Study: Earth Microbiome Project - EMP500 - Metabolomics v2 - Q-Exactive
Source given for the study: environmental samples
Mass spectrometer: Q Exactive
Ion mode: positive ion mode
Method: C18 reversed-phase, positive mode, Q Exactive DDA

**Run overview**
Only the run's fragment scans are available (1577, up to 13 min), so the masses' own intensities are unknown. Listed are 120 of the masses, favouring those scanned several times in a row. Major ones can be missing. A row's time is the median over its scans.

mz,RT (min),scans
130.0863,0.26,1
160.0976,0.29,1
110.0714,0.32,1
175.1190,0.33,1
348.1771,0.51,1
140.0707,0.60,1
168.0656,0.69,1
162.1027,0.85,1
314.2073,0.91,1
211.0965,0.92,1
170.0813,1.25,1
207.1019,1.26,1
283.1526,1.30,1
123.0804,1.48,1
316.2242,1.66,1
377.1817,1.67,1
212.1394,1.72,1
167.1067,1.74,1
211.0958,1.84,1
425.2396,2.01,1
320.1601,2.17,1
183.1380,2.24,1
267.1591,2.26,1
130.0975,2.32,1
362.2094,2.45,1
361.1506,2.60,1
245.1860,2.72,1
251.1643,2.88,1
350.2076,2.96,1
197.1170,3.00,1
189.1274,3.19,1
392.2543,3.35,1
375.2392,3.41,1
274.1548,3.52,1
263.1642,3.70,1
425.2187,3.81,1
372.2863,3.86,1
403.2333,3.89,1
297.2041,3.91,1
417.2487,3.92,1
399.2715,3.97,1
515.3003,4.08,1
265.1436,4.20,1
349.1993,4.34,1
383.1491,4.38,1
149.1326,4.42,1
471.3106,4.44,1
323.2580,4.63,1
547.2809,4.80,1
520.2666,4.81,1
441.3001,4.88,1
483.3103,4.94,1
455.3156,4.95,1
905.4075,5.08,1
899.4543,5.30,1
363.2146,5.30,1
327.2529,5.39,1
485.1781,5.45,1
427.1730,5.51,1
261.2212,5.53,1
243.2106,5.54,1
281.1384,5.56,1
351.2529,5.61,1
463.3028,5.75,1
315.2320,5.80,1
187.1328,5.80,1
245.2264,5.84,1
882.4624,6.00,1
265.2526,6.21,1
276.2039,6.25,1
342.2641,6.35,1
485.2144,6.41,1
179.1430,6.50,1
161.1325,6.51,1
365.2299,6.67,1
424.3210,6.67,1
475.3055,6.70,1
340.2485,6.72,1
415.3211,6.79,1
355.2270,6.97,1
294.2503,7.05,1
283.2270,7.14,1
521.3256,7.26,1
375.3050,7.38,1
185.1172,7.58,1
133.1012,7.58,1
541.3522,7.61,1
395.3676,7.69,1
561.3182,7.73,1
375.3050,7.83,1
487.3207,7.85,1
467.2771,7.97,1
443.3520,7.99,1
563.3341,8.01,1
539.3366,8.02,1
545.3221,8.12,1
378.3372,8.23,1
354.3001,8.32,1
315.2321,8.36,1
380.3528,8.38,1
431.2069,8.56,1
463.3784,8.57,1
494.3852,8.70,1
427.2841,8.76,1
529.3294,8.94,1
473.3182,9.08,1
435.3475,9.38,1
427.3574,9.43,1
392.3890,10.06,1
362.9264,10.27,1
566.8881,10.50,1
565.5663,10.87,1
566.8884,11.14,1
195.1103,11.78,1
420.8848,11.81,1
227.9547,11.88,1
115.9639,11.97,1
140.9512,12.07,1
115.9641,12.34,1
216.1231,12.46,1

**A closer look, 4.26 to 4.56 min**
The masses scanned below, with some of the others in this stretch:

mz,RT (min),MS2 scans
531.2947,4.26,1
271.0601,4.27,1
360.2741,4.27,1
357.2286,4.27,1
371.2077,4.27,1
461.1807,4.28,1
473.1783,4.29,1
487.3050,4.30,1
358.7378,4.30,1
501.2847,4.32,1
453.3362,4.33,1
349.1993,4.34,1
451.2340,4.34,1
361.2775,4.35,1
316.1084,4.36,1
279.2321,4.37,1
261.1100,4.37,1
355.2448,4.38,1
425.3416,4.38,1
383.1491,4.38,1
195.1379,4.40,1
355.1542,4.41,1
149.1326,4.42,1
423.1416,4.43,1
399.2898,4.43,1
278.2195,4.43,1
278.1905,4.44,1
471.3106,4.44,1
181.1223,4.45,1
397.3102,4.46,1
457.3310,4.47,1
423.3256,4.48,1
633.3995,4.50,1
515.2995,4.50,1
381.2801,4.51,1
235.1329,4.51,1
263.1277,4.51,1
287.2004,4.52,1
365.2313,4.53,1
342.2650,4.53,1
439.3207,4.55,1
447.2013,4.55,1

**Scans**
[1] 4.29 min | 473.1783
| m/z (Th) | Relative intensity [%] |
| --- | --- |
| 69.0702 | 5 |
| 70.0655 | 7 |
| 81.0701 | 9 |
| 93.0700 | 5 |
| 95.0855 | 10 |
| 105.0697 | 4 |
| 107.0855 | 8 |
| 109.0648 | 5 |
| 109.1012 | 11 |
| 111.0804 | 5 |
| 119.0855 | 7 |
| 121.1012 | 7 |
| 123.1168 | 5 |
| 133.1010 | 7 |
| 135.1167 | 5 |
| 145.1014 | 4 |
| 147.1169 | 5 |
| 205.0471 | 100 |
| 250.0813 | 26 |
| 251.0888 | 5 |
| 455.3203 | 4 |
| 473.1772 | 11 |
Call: Best ion formula, uncertain: C23H30NaO9+.
Fragment ions: m/z 69.0702 C5H9+ | m/z 81.0701 C6H9+ | m/z 93.0700 C7H9+ | m/z 95.0855 C7H11+ | m/z 105.0697 C8H9+ | m/z 107.0855 C8H11+ | m/z 109.0648 C7H9O+ | m/z 109.1012 C8H13+ | m/z 111.0804 C7H11O+ | m/z 119.0855 C9H11+ | m/z 123.1168 C9H15+ | m/z 145.1014 C11H13+ | m/z 147.1169 C11H15+ | m/z 205.0471 C9H10NaO4+ | m/z 250.0813 C11H15NaO5+• | m/z 251.0888 C11H16NaO5+ | m/z 473.1772 precursor

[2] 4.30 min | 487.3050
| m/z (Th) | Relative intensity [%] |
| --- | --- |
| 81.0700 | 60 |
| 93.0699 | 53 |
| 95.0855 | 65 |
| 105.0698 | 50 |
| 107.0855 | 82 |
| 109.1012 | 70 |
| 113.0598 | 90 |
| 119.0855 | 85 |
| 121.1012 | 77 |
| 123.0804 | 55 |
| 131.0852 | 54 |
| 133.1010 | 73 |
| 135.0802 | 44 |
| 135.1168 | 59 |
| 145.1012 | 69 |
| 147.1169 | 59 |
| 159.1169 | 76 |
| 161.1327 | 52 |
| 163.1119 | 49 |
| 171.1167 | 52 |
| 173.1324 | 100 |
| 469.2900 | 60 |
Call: Level 3: related to the [M+H]+ ion of Alisol C monoacetate, CC(=O)OC(CC(C)C1=C2CC(O)C3C4(C)CCC(=O)C(C)(C)C4CCC3(C)C2(C)CC1=O)C1OC1(C)C, with -C3H6 (-42.0470 Da). Ion C29H43O6+, neutral C29H42O6. The scaffold is a hypothesis.
Fragment ions: m/z 81.0700 C6H9+ | m/z 93.0699 C7H9+ | m/z 95.0855 C7H11+ | m/z 105.0698 C8H9+ | m/z 107.0855 C8H11+ | m/z 109.1012 C8H13+ | m/z 119.0855 C9H11+ | m/z 123.0804 C8H11O+ | m/z 131.0852 C10H11+ | m/z 135.0802 C9H11O+ | m/z 145.1012 C11H13+ | m/z 147.1169 C11H15+ | m/z 159.1169 C12H15+ | m/z 161.1327 C12H17+ | m/z 163.1119 C11H15O+ | m/z 171.1167 C13H15+ | m/z 173.1324 C13H17+

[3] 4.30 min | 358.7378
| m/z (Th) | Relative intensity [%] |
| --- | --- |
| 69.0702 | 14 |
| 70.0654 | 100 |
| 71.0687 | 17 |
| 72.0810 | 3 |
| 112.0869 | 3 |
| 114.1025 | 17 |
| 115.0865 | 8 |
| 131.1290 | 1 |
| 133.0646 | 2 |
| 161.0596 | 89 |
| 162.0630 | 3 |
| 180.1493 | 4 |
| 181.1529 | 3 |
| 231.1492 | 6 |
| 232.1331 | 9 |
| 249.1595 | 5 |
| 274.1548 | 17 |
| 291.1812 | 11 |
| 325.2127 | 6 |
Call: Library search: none. No formula scored well. Low-mass fragments fit 115.0865 C5H11N2O+, 114.1025 C5H12N3+, 70.0654 C4H8N+, 69.0702 C5H9+.

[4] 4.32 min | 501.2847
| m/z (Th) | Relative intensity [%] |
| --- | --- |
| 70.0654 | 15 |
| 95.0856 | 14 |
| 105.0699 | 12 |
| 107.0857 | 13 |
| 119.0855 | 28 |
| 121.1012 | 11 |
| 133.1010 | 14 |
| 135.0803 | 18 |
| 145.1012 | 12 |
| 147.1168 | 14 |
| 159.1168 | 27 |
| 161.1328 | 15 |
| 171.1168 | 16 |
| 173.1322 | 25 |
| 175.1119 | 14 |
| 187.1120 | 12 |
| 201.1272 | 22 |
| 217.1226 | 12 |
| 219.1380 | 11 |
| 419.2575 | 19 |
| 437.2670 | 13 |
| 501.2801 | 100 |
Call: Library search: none. No formula scored well. Low-mass fragments fit 173.1322 C13H17+, 171.1168 C13H15+, 161.1328 C12H17+, 159.1168 C12H15+, 147.1168 C11H15+, 145.1012 C11H13+, 135.0803 C9H11O+, 119.0855 C9H11+, 107.0857 C8H11+, 105.0699 C8H9+, 95.0856 C7H11+, 70.0654 C4H8N+.

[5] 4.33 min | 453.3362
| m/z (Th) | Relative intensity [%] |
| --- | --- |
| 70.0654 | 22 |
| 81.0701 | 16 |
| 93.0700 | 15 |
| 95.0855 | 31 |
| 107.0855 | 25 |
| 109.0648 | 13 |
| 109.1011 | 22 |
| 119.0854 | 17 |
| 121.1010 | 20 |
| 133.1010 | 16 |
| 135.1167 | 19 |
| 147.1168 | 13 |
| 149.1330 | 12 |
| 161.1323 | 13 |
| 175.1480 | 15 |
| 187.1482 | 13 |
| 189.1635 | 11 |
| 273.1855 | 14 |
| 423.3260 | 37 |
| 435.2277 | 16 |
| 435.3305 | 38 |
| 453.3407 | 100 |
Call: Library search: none. No formula scored well. Losses from the precursor: CH2O to 423.3260. Low-mass fragments fit 161.1323 C12H17+, 147.1168 C11H15+, 119.0854 C9H11+, 109.1011 C8H13+, 109.0648 C7H9O+, 107.0855 C8H11+, 95.0855 C7H11+, 93.0700 C7H9+, 81.0701 C6H9+, 70.0654 C4H8N+.

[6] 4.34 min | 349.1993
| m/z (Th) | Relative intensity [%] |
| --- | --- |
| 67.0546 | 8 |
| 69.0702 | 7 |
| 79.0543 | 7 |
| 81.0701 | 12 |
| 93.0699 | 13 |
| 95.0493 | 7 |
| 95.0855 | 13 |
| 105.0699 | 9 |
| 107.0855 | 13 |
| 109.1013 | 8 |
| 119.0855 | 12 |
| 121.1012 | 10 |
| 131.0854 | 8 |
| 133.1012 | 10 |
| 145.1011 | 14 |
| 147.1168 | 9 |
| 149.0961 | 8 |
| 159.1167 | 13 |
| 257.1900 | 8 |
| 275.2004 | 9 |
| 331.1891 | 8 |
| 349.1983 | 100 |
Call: Best ion formula, uncertain: C18H30NaO5+. This ion alone may not settle the call.
Fragment ions: m/z 67.0546 C5H7+ | m/z 69.0702 C5H9+ | m/z 79.0543 C6H7+ | m/z 81.0701 C6H9+ | m/z 93.0699 C7H9+ | m/z 95.0493 C6H7O+ | m/z 95.0855 C7H11+ | m/z 105.0699 C8H9+ | m/z 107.0855 C8H11+ | m/z 109.1013 C8H13+ | m/z 119.0855 C9H11+ | m/z 131.0854 C10H11+ | m/z 145.1011 C11H13+ | m/z 147.1168 C11H15+ | m/z 149.0961 C10H13O+ | m/z 159.1167 C12H15+ | m/z 257.1900 C18H25O+ | m/z 275.2004 C18H27O2+ | m/z 331.1891 C18H28NaO4+ (H2O lost) | m/z 349.1983 precursor

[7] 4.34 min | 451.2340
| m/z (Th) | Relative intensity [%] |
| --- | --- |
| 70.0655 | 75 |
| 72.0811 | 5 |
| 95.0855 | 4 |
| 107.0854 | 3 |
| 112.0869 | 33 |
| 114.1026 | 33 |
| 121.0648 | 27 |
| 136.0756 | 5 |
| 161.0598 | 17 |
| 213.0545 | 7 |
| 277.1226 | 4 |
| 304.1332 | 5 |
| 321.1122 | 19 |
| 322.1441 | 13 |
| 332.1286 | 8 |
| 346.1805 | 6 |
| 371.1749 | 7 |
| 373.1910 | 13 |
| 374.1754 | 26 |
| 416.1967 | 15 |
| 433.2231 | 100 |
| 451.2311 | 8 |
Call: Likely formula C25H30N4O4 ([M+H]+, ion C25H31N4O4+).
Fragment ions: m/z 70.0655 C4H8N+ | m/z 72.0811 C4H10N+ | m/z 112.0869 C5H10N3+ | m/z 114.1026 C5H12N3+ | m/z 121.0648 C8H9O+ | m/z 136.0756 C8H10NO+ | m/z 161.0598 C10H9O2+ | m/z 213.0545 C13H9O3+ | m/z 304.1332 C20H18NO2+ | m/z 321.1122 C20H17O4+ | m/z 322.1441 C20H20NO3+ | m/z 332.1286 C21H18NO3+ | m/z 346.1805 C23H24NO2+ | m/z 371.1749 C24H23N2O2+ | m/z 373.1910 C24H25N2O2+ (CH6N2O2 lost) | m/z 374.1754 C24H24NO3+ (CH7N3O lost) | m/z 416.1967 C25H26N3O3+ (H2O + NH3 lost) | m/z 433.2231 C25H29N4O3+ (H2O lost) | m/z 451.2311 precursor

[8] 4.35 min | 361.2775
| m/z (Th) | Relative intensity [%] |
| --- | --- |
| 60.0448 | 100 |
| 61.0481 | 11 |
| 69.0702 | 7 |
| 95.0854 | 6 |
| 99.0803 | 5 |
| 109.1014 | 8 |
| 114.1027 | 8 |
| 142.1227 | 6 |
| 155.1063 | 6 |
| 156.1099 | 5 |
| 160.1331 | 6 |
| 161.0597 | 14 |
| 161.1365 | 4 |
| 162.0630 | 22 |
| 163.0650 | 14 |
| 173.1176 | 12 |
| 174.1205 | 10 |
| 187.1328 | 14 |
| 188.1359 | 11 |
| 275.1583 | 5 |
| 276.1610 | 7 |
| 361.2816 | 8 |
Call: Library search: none. No formula scored well. Low-mass fragments fit 173.1176 C9H17O3+, 160.1331 C8H18NO2+, 155.1063 C9H15O2+, 142.1227 C8H16NO+, 114.1027 C5H12N3+, 109.1014 C8H13+, 99.0803 C6H11O+, 95.0854 C7H11+, 69.0702 C5H9+, 60.0448 C2H6NO+.

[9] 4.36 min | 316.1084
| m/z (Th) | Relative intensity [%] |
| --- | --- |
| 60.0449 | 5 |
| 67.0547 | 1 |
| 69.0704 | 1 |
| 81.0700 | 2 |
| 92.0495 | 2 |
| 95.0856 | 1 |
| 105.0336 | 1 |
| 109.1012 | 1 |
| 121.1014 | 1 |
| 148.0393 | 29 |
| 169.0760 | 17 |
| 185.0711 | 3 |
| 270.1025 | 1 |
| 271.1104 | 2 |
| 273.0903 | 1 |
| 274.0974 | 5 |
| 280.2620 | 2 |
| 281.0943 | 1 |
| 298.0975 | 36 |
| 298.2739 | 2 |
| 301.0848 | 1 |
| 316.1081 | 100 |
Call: Likely formula C19H13N3O2 ([M+H]+, ion C19H14N3O2+).
Fragment ions: m/z 92.0495 C6H6N+ | m/z 148.0393 C8H6NO2+ | m/z 169.0760 C11H9N2+ | m/z 185.0711 C11H9N2O+ | m/z 274.0974 C17H12N3O+ (C2H2O lost) | m/z 298.0975 C19H12N3O+ (H2O lost) | m/z 316.1081 precursor
Possible structures for C19H13N3O2 [M+H]+ (probability): CC(=O)c1cnccc1C(=O)c1nccc2c1[nH]c1ccccc12 (0.18) | CC1(O)c2cnccc2C(=O)c2nccc3c4ccccc4n1c23 (in silico) (0.04) | something else (0.78)

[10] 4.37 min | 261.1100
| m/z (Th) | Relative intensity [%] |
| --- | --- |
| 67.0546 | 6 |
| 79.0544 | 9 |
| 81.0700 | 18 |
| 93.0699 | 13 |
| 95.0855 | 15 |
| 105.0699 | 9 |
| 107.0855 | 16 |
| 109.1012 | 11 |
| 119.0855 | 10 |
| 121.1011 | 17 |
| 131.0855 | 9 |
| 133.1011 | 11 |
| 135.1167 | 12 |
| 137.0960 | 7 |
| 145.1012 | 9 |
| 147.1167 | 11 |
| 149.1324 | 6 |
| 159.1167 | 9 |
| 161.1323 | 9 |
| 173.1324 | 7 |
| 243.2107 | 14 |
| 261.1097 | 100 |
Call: Likely formula C13H18O4 ([M+Na]+, ion C13H18NaO4+).
Fragment ions: m/z 67.0546 C5H7+ | m/z 79.0544 C6H7+ | m/z 81.0700 C6H9+ | m/z 93.0699 C7H9+ | m/z 95.0855 C7H11+ | m/z 105.0699 C8H9+ | m/z 107.0855 C8H11+ | m/z 109.1012 C8H13+ | m/z 119.0855 C9H11+ | m/z 131.0855 C10H11+ | m/z 137.0960 C9H13O+ | m/z 145.1012 C11H13+ | m/z 147.1167 C11H15+ | m/z 149.1324 C11H17+ | m/z 159.1167 C12H15+ | m/z 261.1097 precursor

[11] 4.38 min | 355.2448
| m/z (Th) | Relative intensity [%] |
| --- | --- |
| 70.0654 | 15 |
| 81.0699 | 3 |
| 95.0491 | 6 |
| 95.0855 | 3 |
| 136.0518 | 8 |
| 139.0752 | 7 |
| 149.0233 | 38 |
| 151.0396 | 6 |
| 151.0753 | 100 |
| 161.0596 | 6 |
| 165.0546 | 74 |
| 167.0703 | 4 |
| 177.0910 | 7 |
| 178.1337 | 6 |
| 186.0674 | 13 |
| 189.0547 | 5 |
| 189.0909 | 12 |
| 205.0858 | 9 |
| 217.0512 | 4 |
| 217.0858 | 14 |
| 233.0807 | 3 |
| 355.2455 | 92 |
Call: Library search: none. No formula scored well. Low-mass fragments fit 151.0753 C9H11O2+, 95.0491 C6H7O+, 70.0654 C4H8N+.

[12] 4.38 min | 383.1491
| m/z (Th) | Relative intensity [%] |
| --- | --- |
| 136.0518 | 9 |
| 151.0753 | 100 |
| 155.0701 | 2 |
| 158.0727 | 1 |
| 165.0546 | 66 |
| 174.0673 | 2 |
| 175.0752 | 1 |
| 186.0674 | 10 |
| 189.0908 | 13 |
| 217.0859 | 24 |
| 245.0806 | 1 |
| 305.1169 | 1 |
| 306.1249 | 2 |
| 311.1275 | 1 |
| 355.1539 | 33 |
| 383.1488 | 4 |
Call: Ion formula C22H23O6+; adduct and structure open.
Fragment ions: m/z 151.0753 C9H11O2+ | m/z 165.0546 C9H9O3+ | m/z 186.0674 C12H10O2+• | m/z 189.0908 C12H13O2+ | m/z 217.0859 C13H13O3+ | m/z 355.1539 C21H23O5+ (CO lost) | m/z 383.1488 precursor

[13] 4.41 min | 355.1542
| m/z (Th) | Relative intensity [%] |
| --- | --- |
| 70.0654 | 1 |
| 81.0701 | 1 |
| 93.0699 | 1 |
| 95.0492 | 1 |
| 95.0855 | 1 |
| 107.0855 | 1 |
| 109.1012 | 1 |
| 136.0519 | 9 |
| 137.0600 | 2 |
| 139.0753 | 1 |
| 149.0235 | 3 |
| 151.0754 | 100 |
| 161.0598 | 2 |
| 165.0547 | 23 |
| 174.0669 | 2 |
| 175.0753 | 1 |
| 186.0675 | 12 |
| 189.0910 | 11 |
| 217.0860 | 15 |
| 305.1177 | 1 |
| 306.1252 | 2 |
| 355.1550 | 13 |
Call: Ion formula C21H23O5+; adduct and structure open.
Fragment ions: m/z 151.0754 C9H11O2+ | m/z 165.0547 C9H9O3+ | m/z 186.0675 C12H10O2+• | m/z 189.0910 C12H13O2+ | m/z 217.0860 C13H13O3+ | m/z 355.1550 precursor

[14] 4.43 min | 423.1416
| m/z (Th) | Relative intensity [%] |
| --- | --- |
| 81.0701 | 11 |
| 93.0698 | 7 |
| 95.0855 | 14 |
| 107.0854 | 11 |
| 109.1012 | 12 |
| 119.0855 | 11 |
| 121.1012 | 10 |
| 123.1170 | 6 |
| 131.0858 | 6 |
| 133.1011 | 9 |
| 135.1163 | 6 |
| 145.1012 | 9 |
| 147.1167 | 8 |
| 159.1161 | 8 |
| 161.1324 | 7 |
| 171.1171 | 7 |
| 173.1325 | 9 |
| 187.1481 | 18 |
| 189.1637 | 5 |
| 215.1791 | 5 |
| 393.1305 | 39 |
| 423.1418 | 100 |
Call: Likely formula C22H24O7 ([M+Na]+, ion C22H24NaO7+).
Fragment ions: m/z 81.0701 C6H9+ | m/z 93.0698 C7H9+ | m/z 95.0855 C7H11+ | m/z 107.0854 C8H11+ | m/z 109.1012 C8H13+ | m/z 119.0855 C9H11+ | m/z 123.1170 C9H15+ | m/z 131.0858 C10H11+ | m/z 145.1012 C11H13+ | m/z 147.1167 C11H15+ | m/z 159.1161 C12H15+ | m/z 161.1324 C12H17+ | m/z 171.1171 C13H15+ | m/z 173.1325 C13H17+ | m/z 187.1481 C14H19+ | m/z 189.1637 C14H21+ | m/z 393.1305 C21H22NaO6+ (CH2O lost) | m/z 423.1418 precursor

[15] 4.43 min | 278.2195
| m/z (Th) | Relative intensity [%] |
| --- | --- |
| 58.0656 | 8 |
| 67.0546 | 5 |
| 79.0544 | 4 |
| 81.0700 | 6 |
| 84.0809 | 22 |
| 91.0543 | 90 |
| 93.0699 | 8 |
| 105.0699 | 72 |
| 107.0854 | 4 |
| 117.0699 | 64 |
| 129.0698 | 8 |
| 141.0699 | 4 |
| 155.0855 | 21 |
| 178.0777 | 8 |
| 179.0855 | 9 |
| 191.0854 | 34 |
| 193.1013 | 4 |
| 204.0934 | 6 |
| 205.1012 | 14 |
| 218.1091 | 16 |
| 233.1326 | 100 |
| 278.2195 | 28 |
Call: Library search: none. No formula scored well. Low-mass fragments fit 84.0809 C5H10N+, 81.0700 C6H9+.

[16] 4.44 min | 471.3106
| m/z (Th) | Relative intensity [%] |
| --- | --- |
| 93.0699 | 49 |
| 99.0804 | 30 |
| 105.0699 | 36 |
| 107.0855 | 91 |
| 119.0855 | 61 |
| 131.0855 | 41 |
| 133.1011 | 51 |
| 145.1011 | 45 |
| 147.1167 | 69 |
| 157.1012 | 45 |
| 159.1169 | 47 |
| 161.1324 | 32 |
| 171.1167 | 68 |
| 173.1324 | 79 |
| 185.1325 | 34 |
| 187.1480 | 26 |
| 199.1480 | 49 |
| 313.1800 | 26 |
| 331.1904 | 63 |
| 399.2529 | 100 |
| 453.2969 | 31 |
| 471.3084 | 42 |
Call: Ion formula C29H43O5+; adduct and structure open.
Fragment ions: m/z 93.0699 C7H9+ | m/z 99.0804 C6H11O+ | m/z 105.0699 C8H9+ | m/z 107.0855 C8H11+ | m/z 119.0855 C9H11+ | m/z 131.0855 C10H11+ | m/z 145.1011 C11H13+ | m/z 147.1167 C11H15+ | m/z 157.1012 C12H13+ | m/z 159.1169 C12H15+ | m/z 161.1324 C12H17+ | m/z 171.1167 C13H15+ | m/z 173.1324 C13H17+ | m/z 185.1325 C14H17+ | m/z 187.1480 C14H19+ | m/z 199.1480 C15H19+ | m/z 313.1800 C20H25O3+ | m/z 331.1904 C20H27O4+ | m/z 399.2529 C25H35O4+ (C4H8O lost) | m/z 471.3084 precursor

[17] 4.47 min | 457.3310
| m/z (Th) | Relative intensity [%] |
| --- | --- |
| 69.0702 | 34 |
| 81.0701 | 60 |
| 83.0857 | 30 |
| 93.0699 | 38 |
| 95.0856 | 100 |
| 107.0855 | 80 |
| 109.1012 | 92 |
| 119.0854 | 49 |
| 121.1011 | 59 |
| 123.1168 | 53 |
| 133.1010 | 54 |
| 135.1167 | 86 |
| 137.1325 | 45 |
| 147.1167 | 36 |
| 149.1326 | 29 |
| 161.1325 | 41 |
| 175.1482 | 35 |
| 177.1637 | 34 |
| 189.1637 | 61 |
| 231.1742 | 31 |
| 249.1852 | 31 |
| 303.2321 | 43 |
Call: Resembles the [M+H]+ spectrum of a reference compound (CC1(C(=O)O)CCC2(C)CCC3(C)C(=C2C1)CC(=O)C1C2(C)CCC(=O)C(C)(C)C2CCC13C, m/z 469.3312); the precursor differs by -C. Ion C29H45O4+, neutral C29H44O4. The scaffold is a hypothesis.
Fragment ions: m/z 69.0702 C5H9+ | m/z 81.0701 C6H9+ | m/z 83.0857 C6H11+ | m/z 93.0699 C7H9+ | m/z 95.0856 C7H11+ | m/z 107.0855 C8H11+ | m/z 109.1012 C8H13+ | m/z 119.0854 C9H11+ | m/z 123.1168 C9H15+ | m/z 137.1325 C10H17+ | m/z 147.1167 C11H15+ | m/z 149.1326 C11H17+ | m/z 161.1325 C12H17+ | m/z 175.1482 C13H19+ | m/z 177.1637 C13H21+ | m/z 189.1637 C14H21+

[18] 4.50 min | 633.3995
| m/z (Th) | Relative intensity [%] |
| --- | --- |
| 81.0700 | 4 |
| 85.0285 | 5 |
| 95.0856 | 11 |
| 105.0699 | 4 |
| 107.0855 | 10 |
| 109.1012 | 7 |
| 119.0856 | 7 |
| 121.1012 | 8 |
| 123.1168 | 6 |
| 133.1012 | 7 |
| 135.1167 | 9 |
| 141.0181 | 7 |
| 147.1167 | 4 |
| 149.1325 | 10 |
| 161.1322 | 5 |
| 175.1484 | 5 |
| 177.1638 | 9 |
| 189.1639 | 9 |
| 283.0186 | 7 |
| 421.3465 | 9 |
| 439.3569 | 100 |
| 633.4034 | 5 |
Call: Level 3: related to the [M+H]+ ion of Monoglucuronylglycyrrhetinic acid, CC1(C(=O)O)CCC2(C)CCC3(C)C(=CC(=O)C4C5(C)CCC(OC6OC(C(=O)O)C(O)C(O)C6O)C(C)(C)C5CCC43C)C2C1, with +H2 -O (-13.9793 Da). Ion C36H57O9+, neutral C36H56O9. Suggests a carbonyl reduced to CH2. The scaffold is a hypothesis.
Fragment ions: m/z 81.0700 C6H9+ | m/z 85.0285 C4H5O2+ | m/z 95.0856 C7H11+ | m/z 105.0699 C8H9+ | m/z 107.0855 C8H11+ | m/z 109.1012 C8H13+ | m/z 119.0856 C9H11+ | m/z 123.1168 C9H15+ | m/z 147.1167 C11H15+ | m/z 149.1325 C11H17+ | m/z 161.1322 C12H17+ | m/z 175.1484 C13H19+ | m/z 177.1638 C13H21+ | m/z 189.1639 C14H21+ | m/z 421.3465 C30H45O+ | m/z 439.3569 C30H47O2+ | m/z 633.4034 precursor

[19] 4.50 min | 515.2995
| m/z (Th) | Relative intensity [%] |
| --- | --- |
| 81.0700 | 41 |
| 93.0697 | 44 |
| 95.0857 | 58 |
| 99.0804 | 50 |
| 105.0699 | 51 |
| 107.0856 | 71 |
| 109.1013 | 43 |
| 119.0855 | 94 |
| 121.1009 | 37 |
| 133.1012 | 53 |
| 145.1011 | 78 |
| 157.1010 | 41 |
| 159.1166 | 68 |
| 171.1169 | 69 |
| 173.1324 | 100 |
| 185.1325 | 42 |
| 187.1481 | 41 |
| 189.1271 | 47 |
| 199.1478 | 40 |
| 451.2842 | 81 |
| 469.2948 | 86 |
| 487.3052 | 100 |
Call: Ion formula C30H43O7+; adduct and structure open.
Fragment ions: m/z 81.0700 C6H9+ | m/z 93.0697 C7H9+ | m/z 95.0857 C7H11+ | m/z 99.0804 C6H11O+ | m/z 105.0699 C8H9+ | m/z 107.0856 C8H11+ | m/z 109.1013 C8H13+ | m/z 119.0855 C9H11+ | m/z 145.1011 C11H13+ | m/z 157.1010 C12H13+ | m/z 159.1166 C12H15+ | m/z 171.1169 C13H15+ | m/z 173.1324 C13H17+ | m/z 185.1325 C14H17+ | m/z 187.1481 C14H19+ | m/z 189.1271 C13H17O+ | m/z 199.1478 C15H19+ | m/z 451.2842 C29H39O4+ (CH2O2 + H2O lost) | m/z 469.2948 C29H41O5+ (CH2O2 lost) | m/z 487.3052 C29H43O6+ (CO lost)

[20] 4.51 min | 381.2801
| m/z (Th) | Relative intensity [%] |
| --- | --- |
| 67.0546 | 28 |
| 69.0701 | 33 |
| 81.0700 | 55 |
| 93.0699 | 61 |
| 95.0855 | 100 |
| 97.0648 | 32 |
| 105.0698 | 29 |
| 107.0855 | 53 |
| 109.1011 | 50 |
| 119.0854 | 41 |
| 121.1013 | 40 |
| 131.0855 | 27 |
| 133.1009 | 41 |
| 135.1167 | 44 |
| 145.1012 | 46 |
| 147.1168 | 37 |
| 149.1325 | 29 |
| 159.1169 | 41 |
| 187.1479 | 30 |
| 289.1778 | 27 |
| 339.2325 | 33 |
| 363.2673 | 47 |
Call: Best ion formula, uncertain: C26H37O2+. This ion alone may not settle the call.
Fragment ions: m/z 67.0546 C5H7+ | m/z 69.0701 C5H9+ | m/z 81.0700 C6H9+ | m/z 93.0699 C7H9+ | m/z 95.0855 C7H11+ | m/z 97.0648 C6H9O+ | m/z 105.0698 C8H9+ | m/z 107.0855 C8H11+ | m/z 109.1011 C8H13+ | m/z 119.0854 C9H11+ | m/z 131.0855 C10H11+ | m/z 145.1012 C11H13+ | m/z 147.1168 C11H15+ | m/z 149.1325 C11H17+ | m/z 159.1169 C12H15+ | m/z 187.1479 C14H19+ | m/z 339.2325 C23H31O2+ (C3H6 lost) | m/z 363.2673 C26H35O+ (H2O lost)

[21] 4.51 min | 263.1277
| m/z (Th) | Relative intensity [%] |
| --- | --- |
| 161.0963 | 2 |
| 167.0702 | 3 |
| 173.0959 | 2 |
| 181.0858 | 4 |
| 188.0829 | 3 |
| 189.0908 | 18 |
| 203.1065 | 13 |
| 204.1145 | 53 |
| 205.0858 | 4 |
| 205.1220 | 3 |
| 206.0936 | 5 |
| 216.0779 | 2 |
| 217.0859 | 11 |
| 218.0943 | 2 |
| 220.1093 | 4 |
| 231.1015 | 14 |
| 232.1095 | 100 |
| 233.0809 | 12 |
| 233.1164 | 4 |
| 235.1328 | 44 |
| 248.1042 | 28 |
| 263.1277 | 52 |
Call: Ion formula C15H19O4+; adduct and structure open.
Fragment ions: m/z 189.0908 C12H13O2+ (C3H6O2 lost) | m/z 203.1065 C13H15O2+ (C2H4O2 lost) | m/z 204.1145 C13H16O2+• | m/z 205.0858 C12H13O3+ (C3H6O lost) | m/z 217.0859 C13H13O3+ (C2H6O lost) | m/z 231.1015 C14H15O3+ (CH4O lost) | m/z 232.1095 C14H16O3+• | m/z 233.0809 C13H13O4+ (C2H6 lost) | m/z 233.1164 C14H17O3+ (CH2O lost) | m/z 235.1328 C14H19O3+ (CO lost) | m/z 248.1042 C14H16O4+• | m/z 263.1277 precursor

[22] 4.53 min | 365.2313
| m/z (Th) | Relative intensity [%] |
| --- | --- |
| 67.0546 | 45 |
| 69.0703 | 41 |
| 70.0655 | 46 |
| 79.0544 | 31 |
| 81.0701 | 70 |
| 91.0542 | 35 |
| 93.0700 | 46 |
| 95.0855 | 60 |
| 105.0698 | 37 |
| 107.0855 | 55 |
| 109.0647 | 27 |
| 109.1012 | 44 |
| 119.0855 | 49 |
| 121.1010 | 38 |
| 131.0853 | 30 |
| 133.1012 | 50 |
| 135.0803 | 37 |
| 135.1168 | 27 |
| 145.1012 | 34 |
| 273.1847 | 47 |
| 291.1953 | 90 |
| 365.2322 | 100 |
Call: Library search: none. No formula scored well. Low-mass fragments fit 145.1012 C11H13+, 135.0803 C9H11O+, 131.0853 C10H11+, 119.0855 C9H11+, 109.1012 C8H13+, 109.0647 C7H9O+, 107.0855 C8H11+, 105.0698 C8H9+, 95.0855 C7H11+, 93.0700 C7H9+, 91.0542 C7H7+, 81.0701 C6H9+, 79.0544 C6H7+, 70.0655 C4H8N+, 69.0703 C5H9+, 67.0546 C5H7+.

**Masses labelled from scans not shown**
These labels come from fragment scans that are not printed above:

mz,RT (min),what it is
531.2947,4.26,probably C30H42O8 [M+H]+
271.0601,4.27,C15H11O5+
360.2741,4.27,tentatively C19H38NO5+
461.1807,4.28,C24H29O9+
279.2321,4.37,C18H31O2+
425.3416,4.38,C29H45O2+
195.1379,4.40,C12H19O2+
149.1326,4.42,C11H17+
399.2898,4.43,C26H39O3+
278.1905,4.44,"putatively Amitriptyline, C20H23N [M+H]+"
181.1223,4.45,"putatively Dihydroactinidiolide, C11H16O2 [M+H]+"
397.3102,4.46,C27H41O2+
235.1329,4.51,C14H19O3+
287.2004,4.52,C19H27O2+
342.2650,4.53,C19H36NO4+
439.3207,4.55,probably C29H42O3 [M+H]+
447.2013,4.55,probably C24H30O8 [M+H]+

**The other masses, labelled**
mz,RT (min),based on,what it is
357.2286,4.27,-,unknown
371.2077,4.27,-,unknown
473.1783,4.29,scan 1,tentatively C23H30NaO9+
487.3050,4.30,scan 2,probably C29H42O6 [M+H]+
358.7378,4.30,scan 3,unknown
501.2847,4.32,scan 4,unknown
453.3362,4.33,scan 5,unknown
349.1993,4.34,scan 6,tentatively C18H30NaO5+
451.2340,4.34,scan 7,probably C25H30N4O4 [M+H]+
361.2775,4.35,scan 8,unknown
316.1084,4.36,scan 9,probably C19H13N3O2 [M+H]+
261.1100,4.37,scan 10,probably C13H18O4 [M+Na]+
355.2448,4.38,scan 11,unknown
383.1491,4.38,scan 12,C22H23O6+
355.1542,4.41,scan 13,C21H23O5+
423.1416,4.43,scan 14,probably C22H24O7 [M+Na]+
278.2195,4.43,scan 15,unknown
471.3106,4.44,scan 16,C29H43O5+
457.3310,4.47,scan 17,probably C29H44O4 [M+H]+
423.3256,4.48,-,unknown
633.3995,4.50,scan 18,probably C36H56O9 [M+H]+
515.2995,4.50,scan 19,C30H43O7+
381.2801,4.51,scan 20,tentatively C26H37O2+
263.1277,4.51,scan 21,C15H19O4+
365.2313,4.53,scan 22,unknown